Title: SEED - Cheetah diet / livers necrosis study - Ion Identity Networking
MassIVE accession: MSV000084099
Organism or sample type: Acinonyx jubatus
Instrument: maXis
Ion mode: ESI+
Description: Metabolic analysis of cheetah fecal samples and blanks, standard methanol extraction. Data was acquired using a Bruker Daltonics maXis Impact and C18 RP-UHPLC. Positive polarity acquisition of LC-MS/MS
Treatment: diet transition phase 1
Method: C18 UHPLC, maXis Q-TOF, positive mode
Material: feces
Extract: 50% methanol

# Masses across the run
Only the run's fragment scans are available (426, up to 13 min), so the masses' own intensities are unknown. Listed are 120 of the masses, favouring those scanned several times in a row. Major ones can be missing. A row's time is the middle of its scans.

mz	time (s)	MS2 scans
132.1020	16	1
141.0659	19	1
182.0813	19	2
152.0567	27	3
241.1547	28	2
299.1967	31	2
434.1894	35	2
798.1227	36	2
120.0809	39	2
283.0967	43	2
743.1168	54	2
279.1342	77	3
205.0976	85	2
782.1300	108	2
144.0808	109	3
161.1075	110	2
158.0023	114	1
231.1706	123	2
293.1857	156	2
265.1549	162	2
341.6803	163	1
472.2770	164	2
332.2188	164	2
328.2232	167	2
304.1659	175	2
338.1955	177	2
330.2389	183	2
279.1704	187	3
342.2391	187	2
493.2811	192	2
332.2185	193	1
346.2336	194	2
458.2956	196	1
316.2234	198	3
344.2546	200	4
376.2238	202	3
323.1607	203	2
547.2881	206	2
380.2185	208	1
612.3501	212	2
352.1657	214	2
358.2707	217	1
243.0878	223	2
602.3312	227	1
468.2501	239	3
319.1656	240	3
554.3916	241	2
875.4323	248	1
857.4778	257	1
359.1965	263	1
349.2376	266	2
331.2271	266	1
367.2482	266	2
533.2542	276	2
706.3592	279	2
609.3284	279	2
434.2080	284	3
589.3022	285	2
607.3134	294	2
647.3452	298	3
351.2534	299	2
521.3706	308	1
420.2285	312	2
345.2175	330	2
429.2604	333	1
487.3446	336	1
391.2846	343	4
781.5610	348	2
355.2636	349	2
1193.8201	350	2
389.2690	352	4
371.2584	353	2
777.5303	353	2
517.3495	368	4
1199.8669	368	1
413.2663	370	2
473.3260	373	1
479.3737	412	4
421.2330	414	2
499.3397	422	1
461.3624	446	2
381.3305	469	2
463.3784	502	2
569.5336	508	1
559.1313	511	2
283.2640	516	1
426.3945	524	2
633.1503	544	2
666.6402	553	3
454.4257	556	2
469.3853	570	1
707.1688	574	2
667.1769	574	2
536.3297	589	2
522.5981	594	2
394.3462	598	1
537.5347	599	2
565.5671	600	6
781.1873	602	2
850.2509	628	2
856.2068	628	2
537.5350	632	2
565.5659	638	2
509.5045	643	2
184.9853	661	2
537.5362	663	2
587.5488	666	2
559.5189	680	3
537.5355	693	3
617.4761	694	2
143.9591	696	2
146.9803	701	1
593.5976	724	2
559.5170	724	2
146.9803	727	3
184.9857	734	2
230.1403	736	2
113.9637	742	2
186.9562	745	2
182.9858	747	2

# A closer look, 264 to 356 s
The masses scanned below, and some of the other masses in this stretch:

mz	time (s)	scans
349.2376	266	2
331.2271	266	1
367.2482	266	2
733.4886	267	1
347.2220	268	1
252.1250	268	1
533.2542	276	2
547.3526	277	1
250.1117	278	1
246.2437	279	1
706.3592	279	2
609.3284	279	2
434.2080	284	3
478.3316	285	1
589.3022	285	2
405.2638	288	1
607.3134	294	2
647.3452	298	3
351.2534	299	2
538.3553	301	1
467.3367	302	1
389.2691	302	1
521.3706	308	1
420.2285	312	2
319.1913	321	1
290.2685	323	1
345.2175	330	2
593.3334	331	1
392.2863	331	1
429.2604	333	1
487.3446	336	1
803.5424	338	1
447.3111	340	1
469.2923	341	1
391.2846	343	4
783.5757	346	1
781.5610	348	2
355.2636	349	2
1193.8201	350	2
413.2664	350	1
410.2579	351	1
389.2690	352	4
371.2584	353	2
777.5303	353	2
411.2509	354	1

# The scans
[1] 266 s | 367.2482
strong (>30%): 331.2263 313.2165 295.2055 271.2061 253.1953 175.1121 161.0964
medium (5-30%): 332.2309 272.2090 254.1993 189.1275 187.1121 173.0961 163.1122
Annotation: Neutral losses: 2 H2O to 331.2263, 3 H2O to 313.2165. Fragment formulas: 331.2263 C21H31O3+, 295.2055 C21H27O+, 271.2061 C19H27O+, 253.1953 C19H25+, 175.1121 C12H15O+, 161.0964 C11H13O+. Tentatively Cortolone, CC12CCC(O)CC1CCC1C2C(=O)CC2(C)C1CCC2(O)C(O)CO (C21H34O5, [M+H]+). Class: Steroids and steroid derivatives.
Possible structures for C21H34O5 [M+H]+ (probability): Cortolone, CC12CCC(O)CC1CCC1C2C(=O)CC2(C)C1CCC2(O)C(O)CO, p=0.56; other, p=0.44

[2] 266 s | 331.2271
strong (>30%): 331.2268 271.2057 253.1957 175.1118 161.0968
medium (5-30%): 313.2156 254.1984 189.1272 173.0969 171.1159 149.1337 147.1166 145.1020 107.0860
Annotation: Comes out with scan 1, and together they fit one molecule, C21H34O5, as [M+H]+ there and [M+H-2H2O]+ here. That would make the ion C21H31O3+.
Possible structures for C21H30O3 [M+H]+ (probability): CC(=O)OC1CCC2(C)C(CCC3C4=CCC(=O)C4(C)CCC32)C1, p=0.11; CC(=O)OC1CCC2(C)C(CCC3C4=CC(=O)CC4(C)CCC32)C1, p=0.07; CC(=O)OC1CCC2(C)C(CCC3C4CCC(=O)C(C)=C4CC32)C1, p=0.05; CC(=O)OC1CCC2(C)C3=CC(=O)C4(C)CCCC4C3CCC2C1, p=0.04; other, p=0.73

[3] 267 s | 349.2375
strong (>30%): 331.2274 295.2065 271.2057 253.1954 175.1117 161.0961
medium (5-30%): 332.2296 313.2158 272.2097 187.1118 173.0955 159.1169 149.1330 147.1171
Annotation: Appears at about the same time as scan 1, and together they fit one molecule, C21H34O5, as [M+H]+ there and [M+H-H2O]+ here. Going by this scan only: Neutral losses: H2O to 331.2274, 2 H2O to 313.2158, 3 H2O to 295.2065. Tentatively Alfadolone, CC12CC(=O)C3C(CCC4CC(O)CCC43C)C1CCC2C(=O)CO (C21H32O4, [M+H]+). Class: Steroids and steroid derivatives.
Possible structures for C21H32O4 [M+H]+ (probability): Alfadolone, CC12CC(=O)C3C(CCC4CC(O)CCC43C)C1CCC2C(=O)CO, p=0.52; CC(=O)C1(O)CCC2C3CCC4CC(O)CCC4(C)C3C(=O)CC21C, p=0.19; CC12CCC3C(CCC4=CC(=O)CC(O)C43C)C1CCC2C(O)CO, p=0.05; CC(=O)C1CCC2C3CCC4CC(O)C(O)CC4(C)C3C(=O)CC12C, p=0.03; other, p=0.21

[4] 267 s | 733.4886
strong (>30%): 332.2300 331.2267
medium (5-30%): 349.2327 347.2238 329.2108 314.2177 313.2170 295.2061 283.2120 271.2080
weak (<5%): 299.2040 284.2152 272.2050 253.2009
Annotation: Likely formula C21H34O5 ([2M+H]+, ion C42H69O10+). This ion alone may not settle the call.

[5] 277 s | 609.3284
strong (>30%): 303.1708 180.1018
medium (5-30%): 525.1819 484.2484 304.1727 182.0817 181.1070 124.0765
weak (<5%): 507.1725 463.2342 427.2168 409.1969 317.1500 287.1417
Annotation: Likely formula C33H44N4O7 ([M+H]+, ion C33H45N4O7+). Class: Tetrapyrroles and derivatives.

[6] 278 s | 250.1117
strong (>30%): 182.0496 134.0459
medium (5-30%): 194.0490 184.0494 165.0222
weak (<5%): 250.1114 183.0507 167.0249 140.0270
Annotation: Fragment formulas: 194.0490 C7H8N5S+, 182.0496 C6H8N5S+, 165.0222 C6H5N4S+, 140.0270 C5H6N3S+, 134.0459 C5H4N5+. Likely formula C11H15N5S ([M+H]+, ion C11H16N5S+). Class: Imidazopyrimidines.
Possible structures for C11H15N5S [M+H]+ (probability): N-(3-methylbut-2-enyl)-2-methylsulfanyl-7H-purin-6-amine, CSc1nc(NCC=C(C)C)c2[nH]cnc2n1, p=0.34; other, p=0.66

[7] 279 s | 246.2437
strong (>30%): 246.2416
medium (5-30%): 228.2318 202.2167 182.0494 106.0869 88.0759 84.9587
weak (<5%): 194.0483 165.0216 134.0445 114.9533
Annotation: Assigned ions: 228.2318 C14H30NO+, 202.2167 C12H28NO+, 106.0869 C4H12NO2+, 88.0759 C4H10NO+. Ion formula C14H32NO2+; adduct and structure open.
Possible structures (probability): 2-[decyl(2-hydroxyethyl)amino]ethanol, CCCCCCCCCCN(CCO)CCO as [M+H]+, p=0.43; Myristic acid, CCCCCCCCCCCCCC(=O)O as [M+NH4]+, p=0.12; other, p=0.45

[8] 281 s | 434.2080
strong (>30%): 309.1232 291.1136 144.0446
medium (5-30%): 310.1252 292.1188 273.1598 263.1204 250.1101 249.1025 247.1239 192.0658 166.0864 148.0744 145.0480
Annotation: Likely formula C25H27N3O4 ([M+H]+, ion C25H28N3O4+).

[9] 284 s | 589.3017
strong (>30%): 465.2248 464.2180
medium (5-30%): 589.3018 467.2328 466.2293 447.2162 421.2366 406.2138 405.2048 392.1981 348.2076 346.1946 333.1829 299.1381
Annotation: Likely formula C33H40N4O6 ([M+H]+, ion C33H41N4O6+). Class: Tetrapyrroles and derivatives.
Possible structures for C33H40N4O6 [M+H]+ (probability): CC=C1C(=CC2=NC(=Cc3[nH]c(CC4NC(=O)C(CC)=C4C)c(C)c3CCC(=O)O)C(CCC(=O)O)=C2C)NC(=O)C1C (in silico), p=0.13; other, p=0.87

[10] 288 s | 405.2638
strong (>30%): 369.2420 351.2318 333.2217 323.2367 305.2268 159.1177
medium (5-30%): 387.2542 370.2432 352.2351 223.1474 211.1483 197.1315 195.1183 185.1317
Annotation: Assigned product ions: 369.2420 C24H33O3+, 351.2318 C24H31O2+, 305.2268 C23H29+. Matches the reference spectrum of 3a-7,12-diketo-cholanic-acid. Formula C24H36O5, ion [M+H]+, structure O=C1CC2C(C(=O)CC3CC(O)CCC32C)C2CCC(C(C)CCC(=O)O)C12C. (Lipids and lipid-like molecules / Steroids and steroid derivatives)

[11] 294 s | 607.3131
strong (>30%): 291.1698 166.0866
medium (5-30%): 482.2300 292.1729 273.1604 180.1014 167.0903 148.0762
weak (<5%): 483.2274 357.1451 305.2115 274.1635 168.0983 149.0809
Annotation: Likely formula C33H42N4O7 ([M+H]+, ion C33H43N4O7+). Class: Tetrapyrroles and derivatives.

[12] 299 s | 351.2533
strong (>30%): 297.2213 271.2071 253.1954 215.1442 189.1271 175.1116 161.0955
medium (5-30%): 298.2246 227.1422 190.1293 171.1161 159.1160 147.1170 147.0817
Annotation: Neutral losses: 3 H2O to 297.2213. Tentatively Pregnanetriolone, CC(O)C1(O)CCC2C3CCC4CC(O)CCC4(C)C3C(=O)CC21C (C21H34O4, [M+H]+). Class: Steroids and steroid derivatives.
Possible structures for C21H34O4 [M+H]+ (probability): Pregnanetriolone, CC(O)C1(O)CCC2C3CCC4CC(O)CCC4(C)C3C(=O)CC21C, p=0.51; CC(O)C1C(O)CC2C3CCC4CC(O)CCC4(C)C3C(=O)CC21C, p=0.11; CC(O)C1CCC2C3CCC4CC(O)CC(O)C4(C)C3C(=O)CC12C, p=0.04; other, p=0.34

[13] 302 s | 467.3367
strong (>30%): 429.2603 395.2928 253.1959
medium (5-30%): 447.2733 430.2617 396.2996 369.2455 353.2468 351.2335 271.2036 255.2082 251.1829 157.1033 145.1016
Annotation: Likely formula C27H46O6 ([M+H]+, ion C27H47O6+).

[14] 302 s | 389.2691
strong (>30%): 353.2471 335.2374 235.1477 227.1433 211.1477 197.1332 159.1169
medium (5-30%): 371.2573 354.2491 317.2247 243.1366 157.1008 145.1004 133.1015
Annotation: Peaks explained: 353.2471 C24H33O2+, 335.2374 C24H31O+, 211.1477 C16H19+. Ion formula C24H37O4+; adduct and structure open. Class: Steroids and steroid derivatives.

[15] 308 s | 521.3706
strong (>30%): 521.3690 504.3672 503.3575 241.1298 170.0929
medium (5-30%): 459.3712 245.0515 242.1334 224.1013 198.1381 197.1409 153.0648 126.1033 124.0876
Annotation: Likely formula C28H48N4O5 ([M+H]+, ion C28H49N4O5+).
Possible structures for C28H48N4O5 [M+H]+ (probability): CCCCCCC(O)CC=CCCCCCCCC(=O)NCCC(=O)NC(Cc1cncn1C)C(=O)O (in silico), p=0.14; other, p=0.86

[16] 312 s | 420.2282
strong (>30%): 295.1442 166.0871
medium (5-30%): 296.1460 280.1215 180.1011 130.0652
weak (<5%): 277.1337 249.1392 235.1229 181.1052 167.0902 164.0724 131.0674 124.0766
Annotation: Tentative composition C25H30N3O3+.

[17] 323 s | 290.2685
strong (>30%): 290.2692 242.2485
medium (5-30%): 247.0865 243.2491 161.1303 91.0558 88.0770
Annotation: Ranked ion formulas (unconfirmed): C16H36NO3+, score 0.19. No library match.

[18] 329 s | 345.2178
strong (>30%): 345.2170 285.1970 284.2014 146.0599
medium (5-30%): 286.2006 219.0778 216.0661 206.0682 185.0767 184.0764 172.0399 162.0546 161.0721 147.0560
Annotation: Likely formula C20H28N2O3 ([M+H]+, ion C20H29N2O3+).

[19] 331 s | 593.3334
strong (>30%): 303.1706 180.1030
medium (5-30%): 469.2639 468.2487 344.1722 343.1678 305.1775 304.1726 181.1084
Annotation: Tentatively Urobilinogen, CCC1=C(C)C(Cc2[nH]c(Cc3[nH]c(CC4NC(=O)C(C)=C4CC)c(C)c3CCC(=O)O)c(CCC(=O)O)c2C)NC1=O (C33H44N4O6, [M+H]+). Class: Tetrapyrroles and derivatives.
Possible structures for C33H44N4O6 [M+H]+ (probability): Urobilinogen, CCC1=C(C)C(Cc2[nH]c(Cc3[nH]c(CC4NC(=O)C(C)=C4CC)c(C)c3CCC(=O)O)c(CCC(=O)O)c2C)NC1=O, p=0.65; CCC1=C(C)C(Cc2[nH]c(Cc3[nH]c(CC4NC(=O)C(CC)=C4C)c(C)c3CCC(=O)O)c(CCC(=O)O)c2C)NC1=O, p=0.06; other, p=0.29

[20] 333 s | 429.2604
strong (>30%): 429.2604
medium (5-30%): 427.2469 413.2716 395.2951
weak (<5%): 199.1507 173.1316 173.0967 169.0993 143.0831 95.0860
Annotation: Tentative composition C24H38NaO5+. This scan alone may not settle the call.

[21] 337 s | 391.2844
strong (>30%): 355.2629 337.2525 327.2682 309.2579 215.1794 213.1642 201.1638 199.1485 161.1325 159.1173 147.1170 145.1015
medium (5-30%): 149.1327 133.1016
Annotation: [M+H]+, C24H38O4, CC(CCC(=O)O)C1CCC2C3CCC4CC(O)CCC4(C)C3CC(=O)C12C, 12-Ketolithocholic acid [level 2]

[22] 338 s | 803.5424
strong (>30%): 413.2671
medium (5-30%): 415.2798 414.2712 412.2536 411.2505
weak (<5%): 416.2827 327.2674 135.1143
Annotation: Comes out with scan 21, and the two masses fit one molecule, C24H38O4, as [M+H]+ there and [2M+Na]+ here. So this ion is probably C48H76NaO8+.

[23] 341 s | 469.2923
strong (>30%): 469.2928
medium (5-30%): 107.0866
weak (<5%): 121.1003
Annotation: Tentative composition C27H42NaO5+. This ion alone may not settle the call.

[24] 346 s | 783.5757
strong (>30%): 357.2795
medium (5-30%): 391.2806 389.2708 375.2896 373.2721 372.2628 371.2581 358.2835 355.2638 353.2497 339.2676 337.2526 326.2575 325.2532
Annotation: Assigned product ions: 375.2896 C24H39O3+, 371.2581 C24H35O3+, 357.2795 C24H37O2+, 355.2638 C24H35O2+, 339.2676 C24H35O+, 325.2532 C23H33O+. Tentatively CC(CCC(=O)O)C1CCC2C3C(O)CC4CC(OC(=O)CCC(C)C5CCC6C7C(O)CC8CC(O)CCC8(C)C7CC(O)C56C)CCC4(C)C3CCC12C or a related isomer (C48H78O8, [M+H]+).
Possible structures for C48H78O8 [M+H]+ (probability): CC(CCC(=O)O)C1CCC2C3C(O)CC4CC(OC(=O)CCC(C)C5CCC6C7C(O)CC8CC(O)CCC8(C)C7CC(O)C56C)CCC4(C)C3CCC12C, p=0.38; CC(CCC(=O)OC1CCC2(C)C(C1)CC(O)C1C2CC(O)C2(C)C(C(C)CCC(=O)O)CCC12)C1CCC2C3CCC4CC(O)CCC4(C)C3CC(O)C12C, p=0.10; CC(CCC(=O)OC1CCC2(C)C(C1)CC(O)C1C2CC(O)C2(C)C(C(C)CCC(=O)O)CCC12)C1CCC2C3C(O)CC4CC(O)CCC4(C)C3CCC12C, p=0.07; other, p=0.45

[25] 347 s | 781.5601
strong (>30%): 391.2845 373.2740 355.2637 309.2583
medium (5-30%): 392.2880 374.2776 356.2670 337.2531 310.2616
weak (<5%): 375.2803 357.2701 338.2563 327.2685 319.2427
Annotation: Ion formula C48H77O8+; adduct and structure open.

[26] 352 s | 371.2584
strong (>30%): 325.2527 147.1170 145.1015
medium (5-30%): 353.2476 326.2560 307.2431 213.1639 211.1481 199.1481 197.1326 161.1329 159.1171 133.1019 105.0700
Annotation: Ion formula C24H35O3+; adduct and structure open. Class: Steroids and steroid derivatives.

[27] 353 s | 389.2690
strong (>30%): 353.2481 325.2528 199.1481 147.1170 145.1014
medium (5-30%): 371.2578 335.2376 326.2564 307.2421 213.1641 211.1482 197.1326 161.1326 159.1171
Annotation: Ion formula C24H37O4+; adduct and structure open. Class: Steroids and steroid derivatives.

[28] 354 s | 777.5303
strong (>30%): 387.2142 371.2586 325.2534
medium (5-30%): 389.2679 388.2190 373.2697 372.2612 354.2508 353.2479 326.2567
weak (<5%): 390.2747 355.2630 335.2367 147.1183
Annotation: Ion formula C48H73O8+; adduct and structure open. Class: Steroids and steroid derivatives.

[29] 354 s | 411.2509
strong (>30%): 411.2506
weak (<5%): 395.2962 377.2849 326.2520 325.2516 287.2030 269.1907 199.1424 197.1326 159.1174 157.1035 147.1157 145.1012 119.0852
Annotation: Neutral losses: C3H2O3 to 325.2516. Tentative composition C24H36NaO4+.

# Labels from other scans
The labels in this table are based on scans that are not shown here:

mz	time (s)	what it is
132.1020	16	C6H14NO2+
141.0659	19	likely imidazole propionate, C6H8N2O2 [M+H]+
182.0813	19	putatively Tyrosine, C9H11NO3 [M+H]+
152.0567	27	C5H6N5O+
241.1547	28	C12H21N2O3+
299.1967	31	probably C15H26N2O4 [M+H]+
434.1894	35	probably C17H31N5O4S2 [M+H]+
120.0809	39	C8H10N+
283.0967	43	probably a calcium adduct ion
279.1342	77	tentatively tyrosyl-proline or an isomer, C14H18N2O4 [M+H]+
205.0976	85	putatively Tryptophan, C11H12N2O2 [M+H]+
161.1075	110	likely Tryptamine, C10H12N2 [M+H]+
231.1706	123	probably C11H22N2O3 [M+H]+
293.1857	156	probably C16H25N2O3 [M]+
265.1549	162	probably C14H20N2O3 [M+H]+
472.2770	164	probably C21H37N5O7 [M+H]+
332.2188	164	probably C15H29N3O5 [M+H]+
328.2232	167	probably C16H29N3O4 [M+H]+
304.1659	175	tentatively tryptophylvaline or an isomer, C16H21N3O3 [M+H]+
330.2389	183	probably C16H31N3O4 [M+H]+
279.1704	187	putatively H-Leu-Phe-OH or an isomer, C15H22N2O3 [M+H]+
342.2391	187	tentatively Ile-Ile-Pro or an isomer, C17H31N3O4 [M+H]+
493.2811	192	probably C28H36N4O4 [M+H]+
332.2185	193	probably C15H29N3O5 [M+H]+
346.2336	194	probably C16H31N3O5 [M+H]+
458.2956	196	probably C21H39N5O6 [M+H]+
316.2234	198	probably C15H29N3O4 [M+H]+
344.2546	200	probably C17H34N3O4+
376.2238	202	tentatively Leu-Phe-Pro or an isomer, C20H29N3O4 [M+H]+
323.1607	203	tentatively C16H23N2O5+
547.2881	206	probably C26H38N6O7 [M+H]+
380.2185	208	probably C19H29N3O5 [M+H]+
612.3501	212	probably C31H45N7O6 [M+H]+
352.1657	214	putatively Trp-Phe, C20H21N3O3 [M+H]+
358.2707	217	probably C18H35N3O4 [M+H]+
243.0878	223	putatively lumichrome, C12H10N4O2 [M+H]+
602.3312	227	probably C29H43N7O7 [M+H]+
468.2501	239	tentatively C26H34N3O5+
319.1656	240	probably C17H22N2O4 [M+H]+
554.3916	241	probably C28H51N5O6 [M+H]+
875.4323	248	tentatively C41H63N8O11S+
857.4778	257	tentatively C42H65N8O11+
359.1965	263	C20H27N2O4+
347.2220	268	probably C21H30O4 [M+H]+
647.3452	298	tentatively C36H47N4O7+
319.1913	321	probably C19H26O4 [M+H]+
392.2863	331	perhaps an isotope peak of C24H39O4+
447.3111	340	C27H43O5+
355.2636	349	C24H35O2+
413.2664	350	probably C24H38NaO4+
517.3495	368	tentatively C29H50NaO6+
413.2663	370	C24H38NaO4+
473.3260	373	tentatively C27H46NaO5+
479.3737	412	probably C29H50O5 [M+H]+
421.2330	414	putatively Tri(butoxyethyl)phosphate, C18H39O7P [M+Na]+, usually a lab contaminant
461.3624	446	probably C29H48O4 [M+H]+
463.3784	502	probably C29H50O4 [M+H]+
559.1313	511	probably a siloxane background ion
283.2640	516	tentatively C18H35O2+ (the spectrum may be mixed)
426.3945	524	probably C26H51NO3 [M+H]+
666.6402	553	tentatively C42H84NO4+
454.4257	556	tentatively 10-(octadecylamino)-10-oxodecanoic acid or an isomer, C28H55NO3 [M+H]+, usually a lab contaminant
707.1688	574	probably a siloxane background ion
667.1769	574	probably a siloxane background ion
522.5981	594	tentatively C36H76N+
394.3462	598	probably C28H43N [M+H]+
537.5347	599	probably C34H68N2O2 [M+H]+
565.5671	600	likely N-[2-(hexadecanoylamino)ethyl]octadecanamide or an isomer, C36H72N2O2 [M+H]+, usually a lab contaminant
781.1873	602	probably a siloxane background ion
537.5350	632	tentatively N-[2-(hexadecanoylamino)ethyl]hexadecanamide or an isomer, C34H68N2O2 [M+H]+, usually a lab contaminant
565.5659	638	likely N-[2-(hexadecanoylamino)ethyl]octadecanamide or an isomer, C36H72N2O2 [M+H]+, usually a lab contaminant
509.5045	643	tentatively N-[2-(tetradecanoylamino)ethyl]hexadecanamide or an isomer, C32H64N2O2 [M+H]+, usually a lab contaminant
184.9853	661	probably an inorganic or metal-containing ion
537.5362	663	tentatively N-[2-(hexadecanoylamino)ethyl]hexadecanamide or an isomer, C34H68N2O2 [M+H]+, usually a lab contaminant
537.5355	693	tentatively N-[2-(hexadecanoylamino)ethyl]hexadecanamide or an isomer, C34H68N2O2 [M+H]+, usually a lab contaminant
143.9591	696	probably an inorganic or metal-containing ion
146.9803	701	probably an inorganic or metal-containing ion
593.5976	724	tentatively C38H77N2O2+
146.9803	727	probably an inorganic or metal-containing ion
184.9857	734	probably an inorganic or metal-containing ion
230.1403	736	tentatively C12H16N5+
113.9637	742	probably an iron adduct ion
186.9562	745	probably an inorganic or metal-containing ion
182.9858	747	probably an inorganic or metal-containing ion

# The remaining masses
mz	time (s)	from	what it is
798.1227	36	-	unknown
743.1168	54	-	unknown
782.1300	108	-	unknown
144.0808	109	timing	probably [M+H-NH3]+ of the molecule that gives 161.1075 (likely Tryptamine)
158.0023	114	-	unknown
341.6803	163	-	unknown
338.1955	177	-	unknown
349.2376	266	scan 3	tentatively Alfadolone, C21H32O4 [M+H]+
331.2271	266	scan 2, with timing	probably [M+H-H2O]+ of the molecule that gives 349.2376 (tentatively Alfadolone)
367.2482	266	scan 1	tentatively Cortolone, C21H34O5 [M+H]+
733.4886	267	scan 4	probably C21H34O5 [2M+H]+
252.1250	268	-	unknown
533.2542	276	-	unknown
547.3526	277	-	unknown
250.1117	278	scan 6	probably C11H15N5S [M+H]+
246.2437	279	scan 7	C14H32NO2+
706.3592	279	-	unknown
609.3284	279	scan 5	probably C33H44N4O7 [M+H]+
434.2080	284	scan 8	probably C25H27N3O4 [M+H]+
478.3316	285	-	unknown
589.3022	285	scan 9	probably C33H40N4O6 [M+H]+
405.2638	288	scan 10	putatively 3a-7,12-diketo-cholanic-acid, C24H36O5 [M+H]+
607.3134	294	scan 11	probably C33H42N4O7 [M+H]+
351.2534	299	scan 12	tentatively Pregnanetriolone, C21H34O4 [M+H]+
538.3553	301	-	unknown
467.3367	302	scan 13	probably C27H46O6 [M+H]+
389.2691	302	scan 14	C24H37O4+
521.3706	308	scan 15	probably C28H48N4O5 [M+H]+
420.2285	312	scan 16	tentatively C25H30N3O3+
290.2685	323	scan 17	unknown
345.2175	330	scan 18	probably C20H28N2O3 [M+H]+
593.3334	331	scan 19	tentatively Urobilinogen, C33H44N4O6 [M+H]+
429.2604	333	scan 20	tentatively C24H38NaO5+
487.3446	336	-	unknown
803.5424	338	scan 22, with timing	probably [2M+Na]+ of the molecule that gives 391.2846 (putatively 12-Ketolithocholic acid)
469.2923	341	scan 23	tentatively C27H42NaO5+
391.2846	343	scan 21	putatively 12-Ketolithocholic acid, C24H38O4 [M+H]+
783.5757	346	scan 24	tentatively CC(CCC(=O)O)C1CCC2C3C(O)CC4CC(OC(=O)CCC(C)C5CCC6C7C(O)CC8CC(O)CCC8(C)C7CC(O)C56C)CCC4(C)C3CCC12C or an isomer, C48H78O8 [M+H]+
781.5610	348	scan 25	C48H77O8+
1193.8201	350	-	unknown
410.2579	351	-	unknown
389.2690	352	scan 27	C24H37O4+
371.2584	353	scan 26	C24H35O3+
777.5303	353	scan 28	C48H73O8+
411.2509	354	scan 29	tentatively C24H36NaO4+
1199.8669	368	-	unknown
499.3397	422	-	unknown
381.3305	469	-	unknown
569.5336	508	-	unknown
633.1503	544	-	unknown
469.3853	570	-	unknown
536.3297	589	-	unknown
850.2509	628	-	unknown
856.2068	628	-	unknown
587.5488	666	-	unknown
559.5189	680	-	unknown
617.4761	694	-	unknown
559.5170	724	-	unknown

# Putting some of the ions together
- At 110 s, 2 masses probably come from one molecule, likely Tryptamine (C10H12N2): 161.1075 [M+H]+ and 144.0808 [M+H-NH3]+.
- At 266 s, 2 masses probably come from one molecule, tentatively Alfadolone (C21H32O4): 349.2376 [M+H]+ and 331.2271 [M+H-H2O]+.
- At 343 s, 2 masses probably come from one molecule, putatively 12-Ketolithocholic acid (C24H38O4): 391.2846 [M+H]+ and 803.5424 [2M+Na]+.